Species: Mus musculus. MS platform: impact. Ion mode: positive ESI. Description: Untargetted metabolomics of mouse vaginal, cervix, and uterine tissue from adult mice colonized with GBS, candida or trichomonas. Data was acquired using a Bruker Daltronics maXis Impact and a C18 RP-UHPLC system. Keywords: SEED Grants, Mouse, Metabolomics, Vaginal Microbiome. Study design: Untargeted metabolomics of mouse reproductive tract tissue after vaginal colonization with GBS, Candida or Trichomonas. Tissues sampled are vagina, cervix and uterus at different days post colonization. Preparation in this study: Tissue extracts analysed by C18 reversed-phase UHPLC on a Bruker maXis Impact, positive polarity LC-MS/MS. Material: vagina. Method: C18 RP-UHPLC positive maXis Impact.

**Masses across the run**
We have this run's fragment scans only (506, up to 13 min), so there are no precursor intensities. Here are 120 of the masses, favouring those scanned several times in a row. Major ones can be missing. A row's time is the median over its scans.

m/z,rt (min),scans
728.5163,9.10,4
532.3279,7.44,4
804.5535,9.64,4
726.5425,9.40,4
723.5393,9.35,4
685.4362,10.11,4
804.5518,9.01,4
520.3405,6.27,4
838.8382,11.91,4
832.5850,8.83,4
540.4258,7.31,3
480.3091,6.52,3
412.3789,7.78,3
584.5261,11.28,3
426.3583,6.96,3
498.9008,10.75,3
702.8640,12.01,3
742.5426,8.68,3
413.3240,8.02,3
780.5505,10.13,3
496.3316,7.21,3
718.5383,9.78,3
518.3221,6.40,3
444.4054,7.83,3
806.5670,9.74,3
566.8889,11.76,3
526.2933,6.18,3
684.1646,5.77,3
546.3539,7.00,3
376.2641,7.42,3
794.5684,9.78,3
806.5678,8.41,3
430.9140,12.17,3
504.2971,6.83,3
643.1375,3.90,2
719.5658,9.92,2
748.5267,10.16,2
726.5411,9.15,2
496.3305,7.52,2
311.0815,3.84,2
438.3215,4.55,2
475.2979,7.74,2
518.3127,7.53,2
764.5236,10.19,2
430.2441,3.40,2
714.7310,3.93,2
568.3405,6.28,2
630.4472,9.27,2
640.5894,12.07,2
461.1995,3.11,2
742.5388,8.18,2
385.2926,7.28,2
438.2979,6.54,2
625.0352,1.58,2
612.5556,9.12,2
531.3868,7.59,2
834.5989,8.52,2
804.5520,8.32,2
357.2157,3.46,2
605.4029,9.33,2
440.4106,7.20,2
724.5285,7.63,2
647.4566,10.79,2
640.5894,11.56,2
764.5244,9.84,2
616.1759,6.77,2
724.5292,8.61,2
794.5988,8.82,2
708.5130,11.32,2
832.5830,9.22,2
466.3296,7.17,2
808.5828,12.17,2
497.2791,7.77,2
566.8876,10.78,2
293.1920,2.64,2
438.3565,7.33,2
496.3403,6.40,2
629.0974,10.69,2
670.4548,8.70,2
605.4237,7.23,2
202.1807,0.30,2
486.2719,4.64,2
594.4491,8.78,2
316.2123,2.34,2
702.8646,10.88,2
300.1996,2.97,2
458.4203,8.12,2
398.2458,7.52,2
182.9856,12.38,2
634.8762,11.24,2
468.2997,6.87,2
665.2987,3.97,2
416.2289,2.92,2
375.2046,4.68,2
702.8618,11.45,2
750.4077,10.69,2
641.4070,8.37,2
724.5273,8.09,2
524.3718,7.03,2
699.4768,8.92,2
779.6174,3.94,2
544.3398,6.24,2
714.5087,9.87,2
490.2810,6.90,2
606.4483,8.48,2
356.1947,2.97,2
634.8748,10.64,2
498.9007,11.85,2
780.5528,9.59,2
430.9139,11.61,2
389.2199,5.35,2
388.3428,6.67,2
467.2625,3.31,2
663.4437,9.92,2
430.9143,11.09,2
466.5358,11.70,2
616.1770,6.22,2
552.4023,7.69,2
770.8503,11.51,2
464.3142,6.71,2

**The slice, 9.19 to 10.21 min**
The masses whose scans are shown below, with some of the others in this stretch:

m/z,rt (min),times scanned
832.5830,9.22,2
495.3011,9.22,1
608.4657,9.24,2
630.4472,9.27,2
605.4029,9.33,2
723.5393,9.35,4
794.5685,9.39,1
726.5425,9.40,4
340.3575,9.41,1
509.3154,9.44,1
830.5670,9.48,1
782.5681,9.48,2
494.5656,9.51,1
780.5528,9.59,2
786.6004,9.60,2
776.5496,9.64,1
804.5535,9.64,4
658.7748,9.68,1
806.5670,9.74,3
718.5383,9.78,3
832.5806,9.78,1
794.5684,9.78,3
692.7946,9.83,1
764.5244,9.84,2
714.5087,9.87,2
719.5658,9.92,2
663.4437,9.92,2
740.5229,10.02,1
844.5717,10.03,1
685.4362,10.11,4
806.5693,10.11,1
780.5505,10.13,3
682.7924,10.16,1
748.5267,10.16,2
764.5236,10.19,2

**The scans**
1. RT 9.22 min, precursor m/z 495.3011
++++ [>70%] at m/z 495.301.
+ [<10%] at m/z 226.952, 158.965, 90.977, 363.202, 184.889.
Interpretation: Composition C29H45NaO3P+; not identified further. Another ion of the same compound would help confirm this.

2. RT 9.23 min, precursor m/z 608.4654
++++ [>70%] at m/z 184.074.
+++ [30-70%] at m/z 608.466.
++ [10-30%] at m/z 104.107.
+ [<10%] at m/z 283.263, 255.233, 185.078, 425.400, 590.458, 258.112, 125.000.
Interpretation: [M+H]+ of LPC 24:0, C32H66NO7P (rule-based lipid annotation). Branching and the place of the chain on the backbone are not determined.
Assigned peaks: 608.466 C32H67NO7P+ precursor; 425.400 C27H53O3+; 255.233 C16H31O2+; 104.107 C5H14NO+

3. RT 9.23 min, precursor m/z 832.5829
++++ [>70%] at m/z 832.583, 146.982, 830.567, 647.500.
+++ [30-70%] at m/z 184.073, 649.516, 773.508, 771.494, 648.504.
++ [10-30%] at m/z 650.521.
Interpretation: Ion formula probably C48H83NO8P+. This scan alone may not settle the call.

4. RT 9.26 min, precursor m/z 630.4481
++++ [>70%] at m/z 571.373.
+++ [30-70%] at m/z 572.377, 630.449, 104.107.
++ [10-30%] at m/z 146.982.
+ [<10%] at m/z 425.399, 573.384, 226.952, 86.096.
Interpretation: Appears at about the same time as scan 2, and together they fit one molecule, C32H66NO7P, as [M+H]+ there and [M+Na]+ here. The ion is then C32H66NNaO7P+.

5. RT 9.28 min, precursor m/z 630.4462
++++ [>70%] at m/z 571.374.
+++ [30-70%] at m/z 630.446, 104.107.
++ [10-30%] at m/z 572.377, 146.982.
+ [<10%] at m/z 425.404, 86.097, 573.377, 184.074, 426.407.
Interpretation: Appears at about the same time as scan 2, and the two masses fit one molecule, C32H66NO7P, as [M+H]+ there and [M+Na]+ here. Probably LPC 24:0, C32H66NO7P, as [M+Na]+.
Assigned peaks: 630.446 C32H66NNaO7P+ precursor; 571.374 C29H57NaO7P+; 146.982 C2H5NaO4P+; 104.107 C5H14NO+; 86.097 C5H12N+

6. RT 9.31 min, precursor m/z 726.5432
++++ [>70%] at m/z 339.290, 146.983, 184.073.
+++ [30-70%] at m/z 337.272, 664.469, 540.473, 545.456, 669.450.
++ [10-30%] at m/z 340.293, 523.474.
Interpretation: Ion formula probably C41H77NO7P+.

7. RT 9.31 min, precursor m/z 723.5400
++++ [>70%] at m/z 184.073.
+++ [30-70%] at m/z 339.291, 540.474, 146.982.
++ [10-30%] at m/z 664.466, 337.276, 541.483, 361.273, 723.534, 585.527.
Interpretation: Ion formula probably C39H77N2NaO6P+.
Assigned peaks: 361.273 C21H38NaO3+; 146.982 C2H5NaO4P+

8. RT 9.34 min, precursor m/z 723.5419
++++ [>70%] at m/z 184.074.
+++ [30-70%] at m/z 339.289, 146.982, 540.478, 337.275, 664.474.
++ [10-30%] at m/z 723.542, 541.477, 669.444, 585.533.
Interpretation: Ion formula probably C39H77N2NaO6P+.
Assigned peaks: 723.542 C39H77N2NaO6P+ precursor; 146.982 C2H5NaO4P+

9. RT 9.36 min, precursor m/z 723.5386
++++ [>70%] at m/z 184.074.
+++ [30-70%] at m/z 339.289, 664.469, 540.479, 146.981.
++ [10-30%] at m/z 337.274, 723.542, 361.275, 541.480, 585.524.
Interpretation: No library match. No confident formula.

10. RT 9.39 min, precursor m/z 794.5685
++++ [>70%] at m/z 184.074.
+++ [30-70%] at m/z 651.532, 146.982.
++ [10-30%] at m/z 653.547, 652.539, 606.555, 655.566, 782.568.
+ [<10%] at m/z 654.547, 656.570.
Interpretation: Ion formula probably C45H81NO8P+.

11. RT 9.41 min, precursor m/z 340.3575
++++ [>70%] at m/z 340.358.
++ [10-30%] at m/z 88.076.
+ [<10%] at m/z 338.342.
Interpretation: C22H46NO+; most likely C22H45NO as [M+H]+. No structure assigned.
Assigned peaks: 340.358 C22H46NO+ precursor; 88.076 C4H10NO+
Candidates for C22H45NO [M+H]+, with the chance of each: 4-octadecylmorpholine, CCCCCCCCCCCCCCCCCCN1CCOCC1, p=0.15; N-octadecylbutanamide, CCCCCCCCCCCCCCCCCCNC(=O)CCC, p=0.04; something else, p=0.81

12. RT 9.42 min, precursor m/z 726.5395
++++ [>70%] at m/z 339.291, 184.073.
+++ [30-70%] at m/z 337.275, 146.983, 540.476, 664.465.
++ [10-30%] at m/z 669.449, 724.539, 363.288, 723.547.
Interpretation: Ion formula probably C39H78NNaO7P+. Another ion of the same compound would help confirm this.
Assigned peaks: 363.288 C21H40NaO3+; 339.291 C21H39O3+; 337.275 C21H37O3+; 146.983 C2H5NaO4P+

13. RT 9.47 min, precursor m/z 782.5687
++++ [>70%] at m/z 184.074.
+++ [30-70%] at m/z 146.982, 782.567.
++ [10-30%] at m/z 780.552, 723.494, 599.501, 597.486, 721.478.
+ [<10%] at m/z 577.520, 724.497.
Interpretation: Ion formula probably C44H81NO8P+. Class: Glycerophospholipids.
Assigned peaks: 782.567 C44H81NO8P+ precursor; 597.486 C32H70O7P+; 577.520 C37H69O4+

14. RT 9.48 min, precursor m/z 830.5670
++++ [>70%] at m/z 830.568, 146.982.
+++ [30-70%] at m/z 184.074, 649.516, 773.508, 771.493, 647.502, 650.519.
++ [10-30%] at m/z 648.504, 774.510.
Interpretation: Probably PC 38:5, C46H82NO8P, as [M+Na]+. This scan alone may not settle the call.
Assigned peaks: 830.568 C46H82NNaO8P+ precursor; 146.982 C2H5NaO4P+

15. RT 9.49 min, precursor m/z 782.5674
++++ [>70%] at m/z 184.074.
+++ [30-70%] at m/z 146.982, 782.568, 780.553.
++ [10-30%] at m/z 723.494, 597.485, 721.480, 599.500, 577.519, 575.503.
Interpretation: Ion formula probably C42H82NNaO8P+.
Assigned peaks: 782.568 C42H82NNaO8P+ precursor; 723.494 C39H73NaO8P+; 577.519 C35H70NaO4+; 575.503 C35H68NaO4+; 146.982 C2H5NaO4P+

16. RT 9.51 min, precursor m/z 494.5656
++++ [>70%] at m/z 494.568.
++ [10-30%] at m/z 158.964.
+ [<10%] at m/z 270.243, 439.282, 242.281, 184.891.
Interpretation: Ion formula probably C34H72N+. This scan alone may not settle the call.

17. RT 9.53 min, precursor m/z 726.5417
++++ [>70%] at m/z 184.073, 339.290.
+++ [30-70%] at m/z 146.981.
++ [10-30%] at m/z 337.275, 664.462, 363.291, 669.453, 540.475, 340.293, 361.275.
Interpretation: Ion formula probably C41H77NO7P+. Class: Glycerophospholipids. This scan alone may not settle the call.
Assigned peaks: 363.291 C23H39O3+; 361.275 C23H37O3+; 339.290 C21H39O3+; 337.275 C21H37O3+

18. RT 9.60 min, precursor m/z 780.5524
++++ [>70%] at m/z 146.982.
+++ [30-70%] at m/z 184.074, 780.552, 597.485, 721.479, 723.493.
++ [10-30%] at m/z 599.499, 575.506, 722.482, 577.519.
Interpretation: Tentatively the lipid PC 34:2 (C42H80NO8P, [M+Na]+).
Assigned peaks: 780.552 C42H80NNaO8P+ precursor; 721.479 C39H71NaO8P+; 577.519 C35H70NaO4+; 575.506 C37H67O4+; 146.982 C2H5NaO4P+

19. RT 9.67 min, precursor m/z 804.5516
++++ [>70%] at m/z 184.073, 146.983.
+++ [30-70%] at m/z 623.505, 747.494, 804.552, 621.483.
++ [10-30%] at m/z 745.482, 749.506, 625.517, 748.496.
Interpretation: Tentatively the lipid PC 38:7 (C46H78NO8P, [M+H]+). This scan alone may not settle the call.
Assigned peaks: 804.552 C46H79NO8P+ precursor; 745.482 C43H70O8P+

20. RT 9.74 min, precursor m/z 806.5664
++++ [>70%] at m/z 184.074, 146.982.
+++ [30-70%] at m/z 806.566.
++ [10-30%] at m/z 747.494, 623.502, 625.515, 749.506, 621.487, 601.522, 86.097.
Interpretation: Ion formula probably C44H82NNaO8P+.
Assigned peaks: 806.566 C44H82NNaO8P+ precursor; 747.494 C41H73NaO8P+; 601.522 C39H69O4+; 146.982 C2H5NaO4P+; 86.097 C5H12N+

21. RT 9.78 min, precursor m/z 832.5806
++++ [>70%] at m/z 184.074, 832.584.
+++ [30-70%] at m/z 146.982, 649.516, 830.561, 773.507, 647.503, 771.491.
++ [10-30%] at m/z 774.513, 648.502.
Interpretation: Ion formula probably C46H84NNaO8P+. This scan alone may not settle the call.
Assigned peaks: 832.584 C46H84NNaO8P+ precursor; 146.982 C2H5NaO4P+

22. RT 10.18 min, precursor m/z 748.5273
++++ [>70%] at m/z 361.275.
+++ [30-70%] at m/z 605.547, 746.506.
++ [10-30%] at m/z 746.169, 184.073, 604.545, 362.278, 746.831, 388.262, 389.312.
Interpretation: Composition C43H75NO7P+; not identified further.
Assigned peaks: 604.545 C39H72O4+•; 388.262 C20H39NO4P+; 361.275 C23H37O3+

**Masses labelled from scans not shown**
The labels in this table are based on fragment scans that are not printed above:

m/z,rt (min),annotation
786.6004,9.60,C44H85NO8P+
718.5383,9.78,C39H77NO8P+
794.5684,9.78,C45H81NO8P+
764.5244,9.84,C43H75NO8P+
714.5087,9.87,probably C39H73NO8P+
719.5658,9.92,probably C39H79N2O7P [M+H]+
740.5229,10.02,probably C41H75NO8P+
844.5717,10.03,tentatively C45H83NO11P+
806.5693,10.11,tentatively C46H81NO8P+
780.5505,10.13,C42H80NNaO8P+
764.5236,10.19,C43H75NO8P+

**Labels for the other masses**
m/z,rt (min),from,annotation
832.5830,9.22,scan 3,tentatively C48H83NO8P+
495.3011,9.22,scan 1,probably C29H45NaO3P+
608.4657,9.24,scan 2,"LPC 24:0, C32H66NO7P [M+H]+"
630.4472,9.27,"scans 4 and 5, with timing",probably [M+Na]+ of the molecule that gives 608.4657 (LPC 24:0)
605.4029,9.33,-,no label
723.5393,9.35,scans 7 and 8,tentatively C39H77N2NaO6P+
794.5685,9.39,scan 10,tentatively C45H81NO8P+
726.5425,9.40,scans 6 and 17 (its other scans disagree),tentatively C41H77NO7P+
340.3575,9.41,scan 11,probably C22H45NO [M+H]+
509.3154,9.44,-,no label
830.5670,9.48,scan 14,"likely PC 38:5, C46H82NO8P [M+Na]+"
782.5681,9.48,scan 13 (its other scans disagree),tentatively C44H81NO8P+
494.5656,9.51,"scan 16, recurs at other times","tentatively C34H72N+ (perhaps background, or a peak's tail)"
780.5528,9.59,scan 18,"tentatively PC 34:2, C42H80NO8P [M+Na]+"
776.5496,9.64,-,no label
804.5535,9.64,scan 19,"tentatively PC 38:7, C46H78NO8P [M+H]+"
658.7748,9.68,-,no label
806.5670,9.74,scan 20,tentatively C44H82NNaO8P+
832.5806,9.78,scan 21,tentatively C46H84NNaO8P+
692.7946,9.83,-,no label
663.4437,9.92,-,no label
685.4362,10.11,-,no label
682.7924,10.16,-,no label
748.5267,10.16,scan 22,C43H75NO7P+

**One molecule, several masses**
- At 9.24 min, 2 masses probably come from one molecule, LPC 24:0 (C32H66NO7P): 608.4657 [M+H]+ and 630.4472 [M+Na]+.